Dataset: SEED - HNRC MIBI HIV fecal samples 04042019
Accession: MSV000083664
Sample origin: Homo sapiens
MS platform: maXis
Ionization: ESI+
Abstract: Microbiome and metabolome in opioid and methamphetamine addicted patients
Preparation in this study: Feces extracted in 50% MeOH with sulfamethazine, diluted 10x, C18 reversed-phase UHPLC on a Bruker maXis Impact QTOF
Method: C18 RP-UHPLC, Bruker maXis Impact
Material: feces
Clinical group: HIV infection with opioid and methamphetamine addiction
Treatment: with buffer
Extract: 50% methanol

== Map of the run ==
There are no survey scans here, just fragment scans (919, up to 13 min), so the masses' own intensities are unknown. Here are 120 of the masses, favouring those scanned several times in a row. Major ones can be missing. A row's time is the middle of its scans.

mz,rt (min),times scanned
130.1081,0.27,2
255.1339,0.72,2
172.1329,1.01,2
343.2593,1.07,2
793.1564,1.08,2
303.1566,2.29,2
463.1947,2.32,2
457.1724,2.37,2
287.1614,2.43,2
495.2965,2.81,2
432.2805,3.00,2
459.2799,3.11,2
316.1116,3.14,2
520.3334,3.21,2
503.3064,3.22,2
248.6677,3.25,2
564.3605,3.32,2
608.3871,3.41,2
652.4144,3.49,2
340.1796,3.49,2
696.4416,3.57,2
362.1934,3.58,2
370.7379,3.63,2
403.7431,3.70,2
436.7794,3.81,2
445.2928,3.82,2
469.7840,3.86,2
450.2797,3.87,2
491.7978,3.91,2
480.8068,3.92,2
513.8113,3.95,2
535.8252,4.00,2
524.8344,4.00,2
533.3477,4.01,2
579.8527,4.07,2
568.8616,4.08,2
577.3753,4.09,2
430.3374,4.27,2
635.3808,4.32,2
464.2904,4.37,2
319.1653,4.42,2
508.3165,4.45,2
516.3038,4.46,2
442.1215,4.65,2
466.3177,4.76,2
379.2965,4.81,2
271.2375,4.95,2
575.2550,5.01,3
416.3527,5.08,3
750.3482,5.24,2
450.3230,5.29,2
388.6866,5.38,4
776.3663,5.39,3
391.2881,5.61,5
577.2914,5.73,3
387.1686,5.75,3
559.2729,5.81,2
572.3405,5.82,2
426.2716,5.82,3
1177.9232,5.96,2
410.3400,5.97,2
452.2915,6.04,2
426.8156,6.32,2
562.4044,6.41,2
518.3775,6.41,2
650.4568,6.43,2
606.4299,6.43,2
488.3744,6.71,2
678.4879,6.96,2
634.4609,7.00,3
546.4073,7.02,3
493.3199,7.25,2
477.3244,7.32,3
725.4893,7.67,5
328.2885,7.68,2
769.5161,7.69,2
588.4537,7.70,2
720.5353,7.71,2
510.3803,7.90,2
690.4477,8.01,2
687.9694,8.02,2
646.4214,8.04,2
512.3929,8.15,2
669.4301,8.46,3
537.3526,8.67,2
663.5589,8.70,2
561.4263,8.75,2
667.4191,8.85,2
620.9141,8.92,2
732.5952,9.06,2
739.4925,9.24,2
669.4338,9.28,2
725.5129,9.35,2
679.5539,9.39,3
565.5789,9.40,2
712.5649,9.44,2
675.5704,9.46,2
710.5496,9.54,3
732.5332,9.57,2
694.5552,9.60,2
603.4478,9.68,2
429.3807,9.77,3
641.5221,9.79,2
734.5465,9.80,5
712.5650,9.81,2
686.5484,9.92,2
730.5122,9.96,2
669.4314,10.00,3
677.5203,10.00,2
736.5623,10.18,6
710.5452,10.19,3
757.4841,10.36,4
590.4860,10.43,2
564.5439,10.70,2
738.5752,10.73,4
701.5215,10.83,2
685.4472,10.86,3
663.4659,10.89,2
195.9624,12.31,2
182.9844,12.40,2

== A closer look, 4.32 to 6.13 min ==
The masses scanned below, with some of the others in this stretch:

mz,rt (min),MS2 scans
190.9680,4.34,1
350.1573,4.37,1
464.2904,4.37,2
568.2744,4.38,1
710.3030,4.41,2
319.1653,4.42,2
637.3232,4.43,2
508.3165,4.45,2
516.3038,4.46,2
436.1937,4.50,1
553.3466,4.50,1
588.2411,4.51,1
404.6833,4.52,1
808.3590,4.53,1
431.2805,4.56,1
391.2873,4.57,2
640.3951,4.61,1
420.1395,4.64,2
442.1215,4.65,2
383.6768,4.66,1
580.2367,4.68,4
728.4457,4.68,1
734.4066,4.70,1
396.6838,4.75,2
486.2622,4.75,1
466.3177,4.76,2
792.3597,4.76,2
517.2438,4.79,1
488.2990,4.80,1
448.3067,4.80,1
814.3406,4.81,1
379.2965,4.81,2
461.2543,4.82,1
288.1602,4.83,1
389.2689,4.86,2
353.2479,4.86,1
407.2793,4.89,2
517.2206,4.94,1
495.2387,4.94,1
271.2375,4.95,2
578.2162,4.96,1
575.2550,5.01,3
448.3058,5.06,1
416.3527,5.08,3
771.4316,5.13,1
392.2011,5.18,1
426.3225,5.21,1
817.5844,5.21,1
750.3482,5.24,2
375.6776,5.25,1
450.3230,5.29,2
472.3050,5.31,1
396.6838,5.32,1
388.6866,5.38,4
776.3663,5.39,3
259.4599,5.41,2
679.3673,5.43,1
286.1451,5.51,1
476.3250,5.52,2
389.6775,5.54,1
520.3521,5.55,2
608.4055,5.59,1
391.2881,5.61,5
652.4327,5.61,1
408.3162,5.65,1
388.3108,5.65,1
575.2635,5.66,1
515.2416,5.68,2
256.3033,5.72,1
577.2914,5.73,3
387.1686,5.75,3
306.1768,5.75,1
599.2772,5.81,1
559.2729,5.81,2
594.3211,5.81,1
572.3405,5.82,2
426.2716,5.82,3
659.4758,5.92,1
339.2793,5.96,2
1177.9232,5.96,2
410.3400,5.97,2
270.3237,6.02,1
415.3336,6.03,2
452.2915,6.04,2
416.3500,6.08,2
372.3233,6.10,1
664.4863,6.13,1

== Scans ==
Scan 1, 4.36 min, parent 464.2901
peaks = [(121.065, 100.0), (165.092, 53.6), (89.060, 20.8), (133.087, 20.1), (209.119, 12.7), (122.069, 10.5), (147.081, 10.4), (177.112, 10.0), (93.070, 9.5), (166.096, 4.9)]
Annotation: [M+NH4]+ of C22H38O9; best candidate, uncertain: OCCOCCOCCOCCOCCOCCOCCOCCOc1ccccc1. Likely class: Phenol ethers.
Possible structures for C22H38O9 [M+NH4]+ (probability):
OCCOCCOCCOCCOCCOCCOCCOCCOc1ccccc1 65%
other 35%
Fragment ions:
89.060: C4H9O2+
93.070: C7H9+
121.065: C8H9O+
133.087: C6H13O3+
147.081: C10H11O+
165.092: C10H13O2+
177.112: C8H17O4+

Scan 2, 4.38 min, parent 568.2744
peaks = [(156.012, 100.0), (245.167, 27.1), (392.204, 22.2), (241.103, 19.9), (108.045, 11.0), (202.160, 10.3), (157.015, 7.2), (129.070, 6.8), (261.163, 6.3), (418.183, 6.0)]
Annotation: Ion C27H42N3O8S+, likely [M+H]+ of C27H41N3O8S; structure open.
Fragment ions:
108.045: C6H6NO+
129.070: C10H9+

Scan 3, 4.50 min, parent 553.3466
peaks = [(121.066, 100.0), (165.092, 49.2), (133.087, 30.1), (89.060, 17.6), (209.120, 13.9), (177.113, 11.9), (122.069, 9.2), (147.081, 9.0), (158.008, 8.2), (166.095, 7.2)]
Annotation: Fragments with one fitting formula: 89.060 C4H9O2+.

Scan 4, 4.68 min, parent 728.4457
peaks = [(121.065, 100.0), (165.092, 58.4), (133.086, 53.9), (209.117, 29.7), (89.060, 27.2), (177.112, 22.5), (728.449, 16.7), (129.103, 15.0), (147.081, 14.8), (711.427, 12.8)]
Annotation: [M+NH4]+ of C34H62O15; best candidate, uncertain: OCCOCCOCCOCCOCCOCCOCCOCCOCCOCCOCCOCCOCCOCCOc1ccccc1.
Possible structures for C34H62O15 [M+NH4]+ (probability):
OCCOCCOCCOCCOCCOCCOCCOCCOCCOCCOCCOCCOCCOCCOc1ccccc1 60%
other 40%
Fragment ions:
89.060: C4H9O2+
121.065: C8H9O+
133.086: C6H13O3+
147.081: C10H11O+
177.112: C8H17O4+
209.117: C12H17O3+
728.449: C34H66NO15+ (precursor)

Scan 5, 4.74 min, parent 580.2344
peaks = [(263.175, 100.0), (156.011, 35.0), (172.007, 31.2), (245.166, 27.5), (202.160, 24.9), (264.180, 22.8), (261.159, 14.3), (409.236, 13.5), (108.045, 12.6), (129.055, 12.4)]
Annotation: Ion formula probably C27H38N3O9S+.
Fragment ions:
108.045: C6H6NO+
129.055: C6H9O3+
156.011: C6H6NO2S+
202.160: C14H20N+
261.159: C15H21N2O2+
263.175: C15H23N2O2+

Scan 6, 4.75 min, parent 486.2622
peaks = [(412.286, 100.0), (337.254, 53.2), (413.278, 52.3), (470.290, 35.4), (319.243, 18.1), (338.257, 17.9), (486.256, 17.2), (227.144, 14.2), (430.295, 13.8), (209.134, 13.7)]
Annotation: The ion is C26H41KNO5+. Another ion of the same compound would help confirm this.
Fragment ions:
209.134: C16H17+
227.144: C16H19O+
319.243: C24H31+
337.254: C24H33O+
412.286: C26H38NO3+
430.295: C26H40NO4+ (HKO lost)
486.256: C26H41KNO5+ (precursor)

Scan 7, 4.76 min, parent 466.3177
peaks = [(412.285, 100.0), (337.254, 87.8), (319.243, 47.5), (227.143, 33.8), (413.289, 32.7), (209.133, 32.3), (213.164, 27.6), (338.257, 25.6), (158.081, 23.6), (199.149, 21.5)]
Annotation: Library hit: glycocholic acid; C26H43NO6; [M+H]+; CC(CCC(=O)NCC(=O)O)C1CCC2C3C(O)CC4CC(O)CCC4(C)C3CC(O)C12C.
Fragment ions:
158.081: C7H12NO3+ (piece *C(C)CCC(=O)NCC(=O)O)
199.149: C15H19+
209.133: C16H17+
213.164: C16H21+
227.143: C16H19O+
319.243: C24H31+
337.254: C24H33O+
412.285: C26H38NO3+ (3 H2O lost)

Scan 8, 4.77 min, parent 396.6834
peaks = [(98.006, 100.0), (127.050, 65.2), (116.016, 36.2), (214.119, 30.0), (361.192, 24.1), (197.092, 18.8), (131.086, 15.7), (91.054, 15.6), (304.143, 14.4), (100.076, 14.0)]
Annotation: Fragments with one fitting formula: 131.086 C10H11+, 91.054 C7H7+.

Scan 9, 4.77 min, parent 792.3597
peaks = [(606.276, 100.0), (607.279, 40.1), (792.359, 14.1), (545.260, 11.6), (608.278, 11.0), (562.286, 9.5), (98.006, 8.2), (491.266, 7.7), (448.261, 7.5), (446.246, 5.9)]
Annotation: [M+H]+ of C40H53N7O6S2; best candidate, uncertain: CN(Cc1csc(C(C)(C)O)n1)C(=O)NC(CCN1CCOCC1)C(=O)NC(CCC(Cc1ccccc1)NC(=O)OCc1cncs1)Cc1ccccc1.
Possible structures for C40H53N7O6S2 [M+H]+ (probability):
CN(Cc1csc(C(C)(C)O)n1)C(=O)NC(CCN1CCOCC1)C(=O)NC(CCC(Cc1ccccc1)NC(=O)OCc1cncs1)Cc1ccccc1 60%
CC(CO)c1nc(CN(C)C(=O)NC(CCN2CCOCC2)C(=O)NC(CCC(Cc2ccccc2)NC(=O)OCc2cncs2)Cc2ccccc2)cs1 (in silico) 4%
other 36%
Fragment ions:
98.006: C4H4NS+
792.359: C40H54N7O6S2+ (precursor)

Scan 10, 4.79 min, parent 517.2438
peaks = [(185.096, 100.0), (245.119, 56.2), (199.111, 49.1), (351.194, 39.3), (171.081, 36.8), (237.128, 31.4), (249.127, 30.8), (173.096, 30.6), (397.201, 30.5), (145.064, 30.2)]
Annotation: Ion C28H37O9+, likely [M+H]+ of C28H36O9; structure open.
Fragment ions:
145.064: C10H9O+
171.081: C12H11O+
173.096: C12H13O+
185.096: C13H13O+
199.111: C14H15O+
237.128: C17H17O+
245.119: C15H17O3+
249.127: C18H17O+
351.194: C23H27O3+ (C5H10O6 lost)
397.201: C24H29O5+ (C4H8O4 lost)

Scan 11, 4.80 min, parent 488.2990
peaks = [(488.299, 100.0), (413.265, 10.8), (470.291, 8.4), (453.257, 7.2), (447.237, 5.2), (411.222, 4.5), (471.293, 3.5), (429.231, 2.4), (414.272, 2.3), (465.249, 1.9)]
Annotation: Appears at about the same time as scan 7, and the two masses fit one molecule, C26H43NO6, as [M+H]+ there and [M+Na]+ here. The ion is then C26H43NNaO6+.

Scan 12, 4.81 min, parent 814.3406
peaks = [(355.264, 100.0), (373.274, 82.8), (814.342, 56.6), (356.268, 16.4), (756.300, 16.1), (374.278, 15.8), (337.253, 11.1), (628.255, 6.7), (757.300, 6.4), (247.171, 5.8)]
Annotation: Elutes with scan 9, and the two masses fit one molecule, C40H53N7O6S2, as [M+H]+ there and [M+Na]+ here. [M+Na]+ of C40H53N7O6S2; best candidate, uncertain: CN(Cc1csc(C(C)(C)O)n1)C(=O)NC(CCN1CCOCC1)C(=O)NC(CCC(Cc1ccccc1)NC(=O)OCc1cncs1)Cc1ccccc1. A better scan would help confirm this.
Possible structures for C40H53N7O6S2 [M+Na]+ (probability):
CN(Cc1csc(C(C)(C)O)n1)C(=O)NC(CCN1CCOCC1)C(=O)NC(CCC(Cc1ccccc1)NC(=O)OCc1cncs1)Cc1ccccc1 64%
other 36%
Fragment ions:
757.300: C39H50N4NaO6S2+ (CH3N3 lost)
814.342: C40H53N7NaO6S2+ (precursor)

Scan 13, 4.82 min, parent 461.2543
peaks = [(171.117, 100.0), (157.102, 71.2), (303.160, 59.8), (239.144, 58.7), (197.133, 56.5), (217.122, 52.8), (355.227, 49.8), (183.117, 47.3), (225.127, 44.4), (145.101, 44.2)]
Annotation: Ion C26H37O7+, likely [M+H]+ of C26H36O7; structure open.
Fragment ions:
145.101: C11H13+
157.102: C12H13+
171.117: C13H15+
183.117: C14H15+
197.133: C15H17+
217.122: C14H17O2+
225.127: C16H17O+
239.144: C17H19O+
303.160: C18H23O4+ (C8H14O3 lost)
355.227: C23H31O3+ (C3H6O4 lost)

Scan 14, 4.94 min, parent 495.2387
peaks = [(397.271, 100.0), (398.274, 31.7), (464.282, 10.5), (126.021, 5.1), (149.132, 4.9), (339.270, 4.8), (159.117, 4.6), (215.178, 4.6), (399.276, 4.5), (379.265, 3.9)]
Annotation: Ion C24H40NaO7S+, likely [M+Na]+ of C24H40O7S; structure open.
Possible structures for C24H40O7S [M+Na]+ (probability):
CC(CCC(=O)O)C1CCC2C3CCC4CC(OS(=O)(=O)O)CCC4(C)C3CC(O)C12C 10%
deoxycholic acid 12-sulfate, CC(CCC(=O)O)C1CCC2C3CCC4CC(O)CCC4(C)C3CC(OS(=O)(=O)O)C12C 5%
Ursodeoxycholic acid 3-sulfate, CC(CCC(=O)O)C1CCC2C3C(O)CC4CC(OS(=O)(=O)O)CCC4(C)C3CCC12C 4%
other 81%
Fragment ions:
149.132: C11H17+
159.117: C12H15+
397.271: C24H38NaO3+ (H2O4S lost)

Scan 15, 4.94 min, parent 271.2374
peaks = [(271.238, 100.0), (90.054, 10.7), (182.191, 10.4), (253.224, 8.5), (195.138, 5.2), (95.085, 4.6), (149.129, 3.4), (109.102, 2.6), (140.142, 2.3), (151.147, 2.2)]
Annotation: Ion formula probably C15H31N2O2+.
Fragment ions:
90.054: C3H8NO2+ (C12H23N lost)
95.085: C7H11+ (C8H20N2O2 lost)
109.102: C8H13+ (C7H18N2O2 lost)
140.142: C9H18N+ (C6H13NO2 lost)
149.129: C6H17N2O2+ (C9H14 lost)
151.147: C11H19+ (C4H12N2O2 lost)
182.191: C12H24N+ (C3H7NO2 lost)
271.238: C15H31N2O2+ (precursor)

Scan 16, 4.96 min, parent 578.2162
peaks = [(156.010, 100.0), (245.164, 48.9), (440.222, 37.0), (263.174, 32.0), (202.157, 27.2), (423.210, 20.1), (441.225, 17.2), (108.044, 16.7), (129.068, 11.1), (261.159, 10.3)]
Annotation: No annotation.

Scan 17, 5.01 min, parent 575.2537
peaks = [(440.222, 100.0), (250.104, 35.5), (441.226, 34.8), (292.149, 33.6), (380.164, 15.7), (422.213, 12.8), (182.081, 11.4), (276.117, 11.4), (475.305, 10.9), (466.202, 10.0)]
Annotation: [M+H]+ of C33H35FN2O6; best candidate, uncertain: para-Hydroxyatorvastatin, CC(C)c1c(C(=O)Nc2ccc(O)cc2)c(-c2ccccc2)c(-c2ccc(F)cc2)n1CCC(O)CC(O)CC(=O)O. Likely class: Pyrroles.
Possible structures for C33H35FN2O6 [M+H]+ (probability):
para-Hydroxyatorvastatin, CC(C)c1c(C(=O)Nc2ccc(O)cc2)c(-c2ccccc2)c(-c2ccc(F)cc2)n1CCC(O)CC(O)CC(=O)O 53%
ortho-Hydroxyatorvastatin, CC(C)c1c(C(=O)Nc2ccccc2O)c(-c2ccccc2)c(-c2ccc(F)cc2)n1CCC(O)CC(O)CC(=O)O 12%
other 35%
Fragment ions:
250.104: C17H13FN+
276.117: C19H15FN+
292.149: C20H19FN+

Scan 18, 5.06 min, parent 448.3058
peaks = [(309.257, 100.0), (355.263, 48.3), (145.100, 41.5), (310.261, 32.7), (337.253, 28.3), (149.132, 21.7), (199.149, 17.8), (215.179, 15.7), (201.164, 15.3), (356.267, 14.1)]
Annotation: The ion is C26H42NO5+.
Fragment ions:
145.100: C11H13+
149.132: C11H17+
199.149: C15H19+
201.164: C15H21+
215.179: C16H23+
309.257: C23H33+ (C3H9NO5 lost)
337.253: C24H33O+
355.263: C24H35O2+ (C2H7NO3 lost)

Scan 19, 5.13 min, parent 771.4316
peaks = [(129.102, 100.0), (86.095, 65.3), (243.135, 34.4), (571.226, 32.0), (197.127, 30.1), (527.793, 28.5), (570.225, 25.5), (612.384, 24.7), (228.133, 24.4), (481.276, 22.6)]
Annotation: Fragments with one fitting formula: 86.095 C5H12N+.

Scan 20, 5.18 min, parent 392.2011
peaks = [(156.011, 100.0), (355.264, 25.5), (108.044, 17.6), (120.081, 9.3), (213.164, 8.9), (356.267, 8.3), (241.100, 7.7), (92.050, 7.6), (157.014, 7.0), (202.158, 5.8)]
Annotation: [M+H]+ of C20H29N3O3S; best candidate, uncertain: CC(C)CN(CC(O)C(N)Cc1ccccc1)S(=O)(=O)c1ccc(N)cc1. Likely class: Benzene and substituted derivatives.
Possible structures for C20H29N3O3S [M+H]+ (probability):
CC(C)CN(CC(O)C(N)Cc1ccccc1)S(=O)(=O)c1ccc(N)cc1 66%
other 34%
Fragment ions:
92.050: C6H6N+
108.044: C6H6NO+
120.081: C8H10N+
156.011: C6H6NO2S+
202.158: C14H20N+ (C6H10N2O3S lost)
213.164: C16H21+ (C4H9N3O3S lost)
241.100: C11H17N2O2S+ (C9H13NO lost)

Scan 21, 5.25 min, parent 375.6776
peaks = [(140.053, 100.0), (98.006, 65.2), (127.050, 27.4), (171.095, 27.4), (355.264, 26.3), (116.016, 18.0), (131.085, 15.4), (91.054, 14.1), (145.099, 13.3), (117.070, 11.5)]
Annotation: Fragments with one fitting formula: 131.085 C10H11+, 117.070 C9H9+, 91.054 C7H7+.

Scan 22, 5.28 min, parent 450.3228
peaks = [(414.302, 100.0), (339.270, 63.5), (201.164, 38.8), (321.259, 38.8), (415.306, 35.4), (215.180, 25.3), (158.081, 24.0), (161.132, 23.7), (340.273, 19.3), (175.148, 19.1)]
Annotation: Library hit: Glycoursodeoxycholic acid; C26H43NO5; [M+H]+; C1CC2C3C(O)CC4CC(O)CCC4(C)C3CCC2(C)C1C(C)CCC(=O)NCC(=O)O. Ambiguous: glycodeoxycholic acid (CC(CCC(=O)NCC(=O)O)C1CCC2C3CCC4CC(O)CCC4(C)C3CC(O)C12C) fits too.
Fragment ions:
158.081: C7H12NO3+
161.132: C12H17+
175.148: C13H19+
201.164: C15H21+
215.180: C16H23+
321.259: C24H33+
339.270: C24H35O+
414.302: C26H40NO3+ (2 H2O lost)

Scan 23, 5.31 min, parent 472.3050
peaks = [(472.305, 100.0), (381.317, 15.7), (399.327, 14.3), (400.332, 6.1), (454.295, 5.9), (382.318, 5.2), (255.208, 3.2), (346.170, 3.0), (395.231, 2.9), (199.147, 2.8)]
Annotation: Appears at about the same time as scan 22, and the two masses fit one molecule, C26H43NO5, as [M+H]+ there and [M+Na]+ here. The ion is then C26H43NNaO5+.

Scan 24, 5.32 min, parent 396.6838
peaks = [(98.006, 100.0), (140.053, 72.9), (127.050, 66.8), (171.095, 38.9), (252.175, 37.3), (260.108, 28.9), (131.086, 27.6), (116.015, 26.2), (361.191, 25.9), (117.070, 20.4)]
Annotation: Fragments with one fitting formula: 131.086 C10H11+, 117.070 C9H9+.

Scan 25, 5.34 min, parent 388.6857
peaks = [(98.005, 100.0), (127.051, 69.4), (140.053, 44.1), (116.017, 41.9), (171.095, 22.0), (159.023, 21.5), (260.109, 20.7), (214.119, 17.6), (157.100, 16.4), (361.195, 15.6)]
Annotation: No confident match or formula.

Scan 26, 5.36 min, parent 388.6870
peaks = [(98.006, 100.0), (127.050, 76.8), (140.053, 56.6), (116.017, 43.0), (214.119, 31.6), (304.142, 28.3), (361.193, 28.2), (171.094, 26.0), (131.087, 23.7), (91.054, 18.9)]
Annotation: Fragments with one fitting formula: 91.054 C7H7+.

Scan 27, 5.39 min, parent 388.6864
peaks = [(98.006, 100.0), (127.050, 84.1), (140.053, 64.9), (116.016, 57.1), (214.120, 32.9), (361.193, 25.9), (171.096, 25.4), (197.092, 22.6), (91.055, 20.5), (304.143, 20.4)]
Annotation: Fragments with one fitting formula: 91.055 C7H7+.

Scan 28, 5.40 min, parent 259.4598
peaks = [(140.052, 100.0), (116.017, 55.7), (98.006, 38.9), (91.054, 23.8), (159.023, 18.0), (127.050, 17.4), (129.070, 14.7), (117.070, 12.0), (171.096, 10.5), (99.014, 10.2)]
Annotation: No annotation.

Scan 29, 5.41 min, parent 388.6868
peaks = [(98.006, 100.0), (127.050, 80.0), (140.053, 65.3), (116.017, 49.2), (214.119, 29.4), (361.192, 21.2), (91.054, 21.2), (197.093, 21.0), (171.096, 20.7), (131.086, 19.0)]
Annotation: Fragments with one fitting formula: 131.086 C10H11+, 91.054 C7H7+.

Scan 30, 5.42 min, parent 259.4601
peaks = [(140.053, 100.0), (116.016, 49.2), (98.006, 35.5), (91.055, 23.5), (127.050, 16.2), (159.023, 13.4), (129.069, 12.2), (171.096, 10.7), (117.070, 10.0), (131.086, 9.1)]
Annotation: No confident match or formula.

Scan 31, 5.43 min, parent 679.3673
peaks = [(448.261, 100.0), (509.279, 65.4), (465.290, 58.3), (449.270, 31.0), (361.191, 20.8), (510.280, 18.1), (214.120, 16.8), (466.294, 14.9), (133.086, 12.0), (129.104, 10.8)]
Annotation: Tentatively CC(C)c1nc(CN(C)C(=O)NC(CCN2CCOCC2)C(=O)NC(CCC(Cc2ccccc2)NC(=O)O)Cc2ccccc2)cs1 or a related isomer (C36H50N6O5S, [M+H]+).
Possible structures for C36H50N6O5S [M+H]+ (probability):
CC(C)c1nc(CN(C)C(=O)NC(CCN2CCOCC2)C(=O)NC(CCC(Cc2ccccc2)NC(=O)O)Cc2ccccc2)cs1 39%
other 61%

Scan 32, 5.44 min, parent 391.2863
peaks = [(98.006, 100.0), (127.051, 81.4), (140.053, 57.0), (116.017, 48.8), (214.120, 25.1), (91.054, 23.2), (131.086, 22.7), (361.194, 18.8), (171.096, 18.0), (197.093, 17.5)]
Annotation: Ion formula probably C24H39O4+. Some main peaks are unassigned, so the spectrum may be mixed.

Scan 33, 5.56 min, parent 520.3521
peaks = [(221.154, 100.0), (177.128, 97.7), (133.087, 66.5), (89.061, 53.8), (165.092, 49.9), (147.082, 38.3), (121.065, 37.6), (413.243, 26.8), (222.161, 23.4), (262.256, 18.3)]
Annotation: The ion is C26H50NO9+.
Fragment ions:
89.061: C4H9O2+
121.065: C8H9O+
165.092: C10H13O2+
177.128: C12H17O+
221.154: C14H21O2+

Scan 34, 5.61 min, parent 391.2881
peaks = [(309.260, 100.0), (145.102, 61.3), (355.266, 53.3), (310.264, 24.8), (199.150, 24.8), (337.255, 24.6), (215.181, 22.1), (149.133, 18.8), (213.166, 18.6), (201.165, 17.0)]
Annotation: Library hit: 12-Ketolithocholic acid; C24H38O4; [M+H]+; CC(CCC(=O)O)C1CCC2C3CCC4CC(O)CCC4(C)C3CC(=O)C12C.
Fragment ions:
145.102: C11H13+
149.133: C11H17+

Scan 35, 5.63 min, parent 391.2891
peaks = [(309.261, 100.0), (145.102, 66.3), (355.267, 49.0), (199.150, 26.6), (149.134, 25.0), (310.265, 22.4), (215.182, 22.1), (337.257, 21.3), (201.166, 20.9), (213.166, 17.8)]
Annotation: The ion is C24H39O4+. A better scan would help confirm this.

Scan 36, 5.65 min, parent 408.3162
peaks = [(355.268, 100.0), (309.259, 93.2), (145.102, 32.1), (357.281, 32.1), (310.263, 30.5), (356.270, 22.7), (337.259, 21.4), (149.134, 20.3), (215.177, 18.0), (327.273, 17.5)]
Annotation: Appears at about the same time as scan 34, and the two masses fit one molecule, C24H38O4, as [M+H]+ there and [M+NH4]+ here. That would make the ion C24H42NO4+.
Fragment ions:
145.102: C11H13+
215.177: C16H23+ (C8H19NO4 lost)
309.259: C23H33+

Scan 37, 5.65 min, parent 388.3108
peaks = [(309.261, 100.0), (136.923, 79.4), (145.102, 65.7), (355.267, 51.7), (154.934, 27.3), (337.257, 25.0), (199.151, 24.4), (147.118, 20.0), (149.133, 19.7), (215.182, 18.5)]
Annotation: Fragments with one fitting formula: 149.133 C11H17+, 145.102 C11H13+.

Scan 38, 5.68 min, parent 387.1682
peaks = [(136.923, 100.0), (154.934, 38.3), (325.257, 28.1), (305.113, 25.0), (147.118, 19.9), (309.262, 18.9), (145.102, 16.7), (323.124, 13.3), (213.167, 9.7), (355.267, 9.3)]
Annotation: Fragments with one fitting formula: 145.102 C11H13+.

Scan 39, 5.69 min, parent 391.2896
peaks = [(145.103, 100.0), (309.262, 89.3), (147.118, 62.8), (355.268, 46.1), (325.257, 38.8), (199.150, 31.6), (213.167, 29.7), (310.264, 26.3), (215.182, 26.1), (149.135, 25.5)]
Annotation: Tentative formulas, best first: C21H43O4S+, score 0.16. Losses from the precursor: 2 H2O to 355.268.

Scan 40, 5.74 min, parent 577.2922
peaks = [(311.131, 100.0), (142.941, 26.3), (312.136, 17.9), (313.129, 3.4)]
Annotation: Tentative formulas, best first: C28H46N2NaO7S+, score 0.08.

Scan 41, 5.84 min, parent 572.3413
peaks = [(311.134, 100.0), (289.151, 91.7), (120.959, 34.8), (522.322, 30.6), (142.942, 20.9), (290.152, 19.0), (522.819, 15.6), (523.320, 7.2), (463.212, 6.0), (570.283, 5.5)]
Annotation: Tentative formulas, best first: C33H50NO5S+, score 0.20.

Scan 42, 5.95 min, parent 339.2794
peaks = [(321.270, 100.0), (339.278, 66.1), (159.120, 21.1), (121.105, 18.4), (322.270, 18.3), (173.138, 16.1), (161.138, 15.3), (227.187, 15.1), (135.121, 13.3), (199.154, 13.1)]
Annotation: Losses from the precursor: H2O to 321.270.

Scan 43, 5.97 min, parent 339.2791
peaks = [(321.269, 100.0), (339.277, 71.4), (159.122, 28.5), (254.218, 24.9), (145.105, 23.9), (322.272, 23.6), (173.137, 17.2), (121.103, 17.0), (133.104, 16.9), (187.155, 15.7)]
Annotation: Losses from the precursor: H2O to 321.269.

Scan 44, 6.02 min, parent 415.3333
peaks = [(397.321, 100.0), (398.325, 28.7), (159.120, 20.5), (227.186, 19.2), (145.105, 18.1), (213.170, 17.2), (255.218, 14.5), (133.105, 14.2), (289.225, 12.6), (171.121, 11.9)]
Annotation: Tentative formulas, best first: C26H43N2O2+, score 0.78. The first would be C26H42N2O2 as [M+H]+. If C26H43N2O2+: assigned product ions: 397.321 C26H41N2O+, 289.225 C18H29N2O+. Losses from the precursor: H2O to 397.321.

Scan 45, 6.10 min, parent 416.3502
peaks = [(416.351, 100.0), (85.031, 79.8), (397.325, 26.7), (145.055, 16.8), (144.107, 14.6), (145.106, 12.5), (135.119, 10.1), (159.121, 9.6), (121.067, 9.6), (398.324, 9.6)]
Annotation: Ion formula probably C27H46NO2+. This spectrum alone may not be enough to confirm it. Some main peaks are unassigned, so the spectrum may be mixed.

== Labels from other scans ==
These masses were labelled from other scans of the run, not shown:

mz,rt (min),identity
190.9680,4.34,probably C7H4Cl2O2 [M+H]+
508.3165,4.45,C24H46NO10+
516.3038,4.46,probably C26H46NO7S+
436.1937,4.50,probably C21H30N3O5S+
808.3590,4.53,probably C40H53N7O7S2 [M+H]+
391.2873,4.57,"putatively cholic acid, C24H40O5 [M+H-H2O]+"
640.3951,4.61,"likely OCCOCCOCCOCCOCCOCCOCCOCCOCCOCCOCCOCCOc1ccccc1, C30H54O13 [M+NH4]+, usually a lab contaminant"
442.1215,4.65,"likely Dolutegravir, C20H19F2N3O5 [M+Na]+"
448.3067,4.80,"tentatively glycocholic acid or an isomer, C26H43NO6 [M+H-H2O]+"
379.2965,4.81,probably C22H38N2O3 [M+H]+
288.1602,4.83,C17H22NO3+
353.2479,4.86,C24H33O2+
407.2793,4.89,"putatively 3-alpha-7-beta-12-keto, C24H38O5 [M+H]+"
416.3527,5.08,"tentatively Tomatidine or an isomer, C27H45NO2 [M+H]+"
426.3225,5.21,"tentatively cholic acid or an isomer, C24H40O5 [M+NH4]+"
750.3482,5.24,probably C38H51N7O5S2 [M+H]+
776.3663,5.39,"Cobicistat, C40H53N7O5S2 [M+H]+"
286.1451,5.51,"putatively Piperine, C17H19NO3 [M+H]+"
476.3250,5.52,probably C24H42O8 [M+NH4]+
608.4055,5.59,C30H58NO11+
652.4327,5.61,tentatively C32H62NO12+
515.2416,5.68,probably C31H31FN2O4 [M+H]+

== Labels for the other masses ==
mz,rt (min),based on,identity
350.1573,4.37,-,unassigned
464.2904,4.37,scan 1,"tentatively OCCOCCOCCOCCOCCOCCOCCOCCOc1ccccc1, C22H38O9 [M+NH4]+, usually a lab contaminant"
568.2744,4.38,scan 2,probably C27H41N3O8S [M+H]+
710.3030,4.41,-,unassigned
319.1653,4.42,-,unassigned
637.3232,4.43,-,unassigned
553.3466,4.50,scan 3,unassigned
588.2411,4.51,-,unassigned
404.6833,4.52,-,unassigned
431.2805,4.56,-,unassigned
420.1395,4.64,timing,probably [M+H]+ of the molecule that gives 442.1215 (likely Dolutegravir)
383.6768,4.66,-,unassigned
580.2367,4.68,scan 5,tentatively C27H38N3O9S+
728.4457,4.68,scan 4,"tentatively OCCOCCOCCOCCOCCOCCOCCOCCOCCOCCOCCOCCOCCOCCOc1ccccc1, C34H62O15 [M+NH4]+, usually a lab contaminant"
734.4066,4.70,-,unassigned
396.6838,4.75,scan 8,unassigned
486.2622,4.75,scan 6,probably C26H41KNO5+
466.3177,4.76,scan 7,"putatively glycocholic acid, C26H43NO6 [M+H]+"
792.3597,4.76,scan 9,"tentatively CN(Cc1csc(C(C)(C)O)n1)C(=O)NC(CCN1CCOCC1)C(=O)NC(CCC(Cc1ccccc1)NC(=O)OCc1cncs1)Cc1ccccc1, C40H53N7O6S2 [M+H]+"
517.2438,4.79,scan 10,probably C28H36O9 [M+H]+
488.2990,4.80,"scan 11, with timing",probably [M+Na]+ of the molecule that gives 466.3177 (putatively glycocholic acid)
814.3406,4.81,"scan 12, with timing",probably [M+Na]+ of the molecule that gives 792.3597 (C40H53N7O6S2)
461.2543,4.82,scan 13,probably C26H36O7 [M+H]+
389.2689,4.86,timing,probably [M+H-H2O]+ of the molecule that gives 407.2793 (putatively 3-alpha-7-beta-12-keto)
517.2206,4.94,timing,probably [M+2Na-H]+ of the molecule that gives 495.2387 (C24H40O7S)
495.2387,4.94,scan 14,probably C24H40O7S [M+Na]+
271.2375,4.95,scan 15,tentatively C15H31N2O2+
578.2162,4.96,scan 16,unassigned
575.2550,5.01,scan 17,"tentatively para-Hydroxyatorvastatin, C33H35FN2O6 [M+H]+"
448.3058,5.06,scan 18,C26H42NO5+
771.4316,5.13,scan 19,unassigned
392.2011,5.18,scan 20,"tentatively CC(C)CN(CC(O)C(N)Cc1ccccc1)S(=O)(=O)c1ccc(N)cc1, C20H29N3O3S [M+H]+"
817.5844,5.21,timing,probably [2M+H]+ of the molecule that gives 426.3225 (tentatively cholic acid or an isomer)
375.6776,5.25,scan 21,unassigned
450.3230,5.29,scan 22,"putatively Glycoursodeoxycholic acid or an isomer, C26H43NO5 [M+H]+"
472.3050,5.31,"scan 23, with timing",probably [M+Na]+ of the molecule that gives 450.3230 (putatively Glycoursodeoxycholic acid or an isomer)
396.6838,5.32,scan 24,unassigned
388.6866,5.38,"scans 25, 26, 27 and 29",unassigned
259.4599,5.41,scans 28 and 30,unassigned
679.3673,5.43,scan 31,"tentatively CC(C)c1nc(CN(C)C(=O)NC(CCN2CCOCC2)C(=O)NC(CCC(Cc2ccccc2)NC(=O)O)Cc2ccccc2)cs1 or an isomer, C36H50N6O5S [M+H]+"
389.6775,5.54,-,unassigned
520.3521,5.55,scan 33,C26H50NO9+
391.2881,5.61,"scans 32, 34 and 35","putatively 12-Ketolithocholic acid, C24H38O4 [M+H]+"
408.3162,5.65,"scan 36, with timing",probably [M+NH4]+ of the molecule that gives 391.2881 (putatively 12-Ketolithocholic acid)
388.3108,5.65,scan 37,unassigned
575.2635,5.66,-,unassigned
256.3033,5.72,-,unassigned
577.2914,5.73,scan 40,unassigned
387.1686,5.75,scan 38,unassigned
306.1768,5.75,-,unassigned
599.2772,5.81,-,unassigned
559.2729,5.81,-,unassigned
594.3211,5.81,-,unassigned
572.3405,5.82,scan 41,unassigned
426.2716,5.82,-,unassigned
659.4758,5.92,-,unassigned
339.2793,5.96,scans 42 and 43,unassigned
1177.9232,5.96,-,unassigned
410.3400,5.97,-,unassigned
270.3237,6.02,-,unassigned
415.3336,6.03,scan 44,unassigned
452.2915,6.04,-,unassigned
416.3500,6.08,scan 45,tentatively C27H46NO2+ (the spectrum may be mixed)
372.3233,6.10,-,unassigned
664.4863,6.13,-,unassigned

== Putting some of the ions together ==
- At 4.65 min, 2 masses probably come from one molecule, likely Dolutegravir (C20H19F2N3O5): 442.1215 [M+Na]+ and 420.1395 [M+H]+.
- At 4.76 min, 2 masses probably come from one molecule, putatively glycocholic acid (C26H43NO6): 466.3177 [M+H]+ and 488.2990 [M+Na]+.
- At 4.76 min, 2 masses probably come from one molecule, tentatively CN(Cc1csc(C(C)(C)O)n1)C(=O)NC(CCN1CCOCC1)C(=O)NC(CCC(Cc1ccccc1)NC(=O)OCc1cncs1)Cc1ccccc1 (C40H53N7O6S2): 792.3597 [M+H]+ and 814.3406 [M+Na]+.
- At 4.89 min, 2 masses probably come from one molecule, putatively 3-alpha-7-beta-12-keto (C24H38O5): 407.2793 [M+H]+ and 389.2689 [M+H-H2O]+.
- At 4.94 min, 2 masses probably come from one molecule, C24H40O7S: 495.2387 [M+Na]+ and 517.2206 [M+2Na-H]+.
- At 5.21 min, 2 masses probably come from one molecule, tentatively cholic acid or an isomer (C24H40O5): 426.3225 [M+NH4]+ and 817.5844 [2M+H]+.
- At 5.29 min, 2 masses probably come from one molecule, putatively Glycoursodeoxycholic acid or an isomer (C26H43NO5): 450.3230 [M+H]+ and 472.3050 [M+Na]+.
- At 5.61 min, 2 masses probably come from one molecule, putatively 12-Ketolithocholic acid (C24H38O4): 391.2881 [M+H]+ and 408.3162 [M+NH4]+.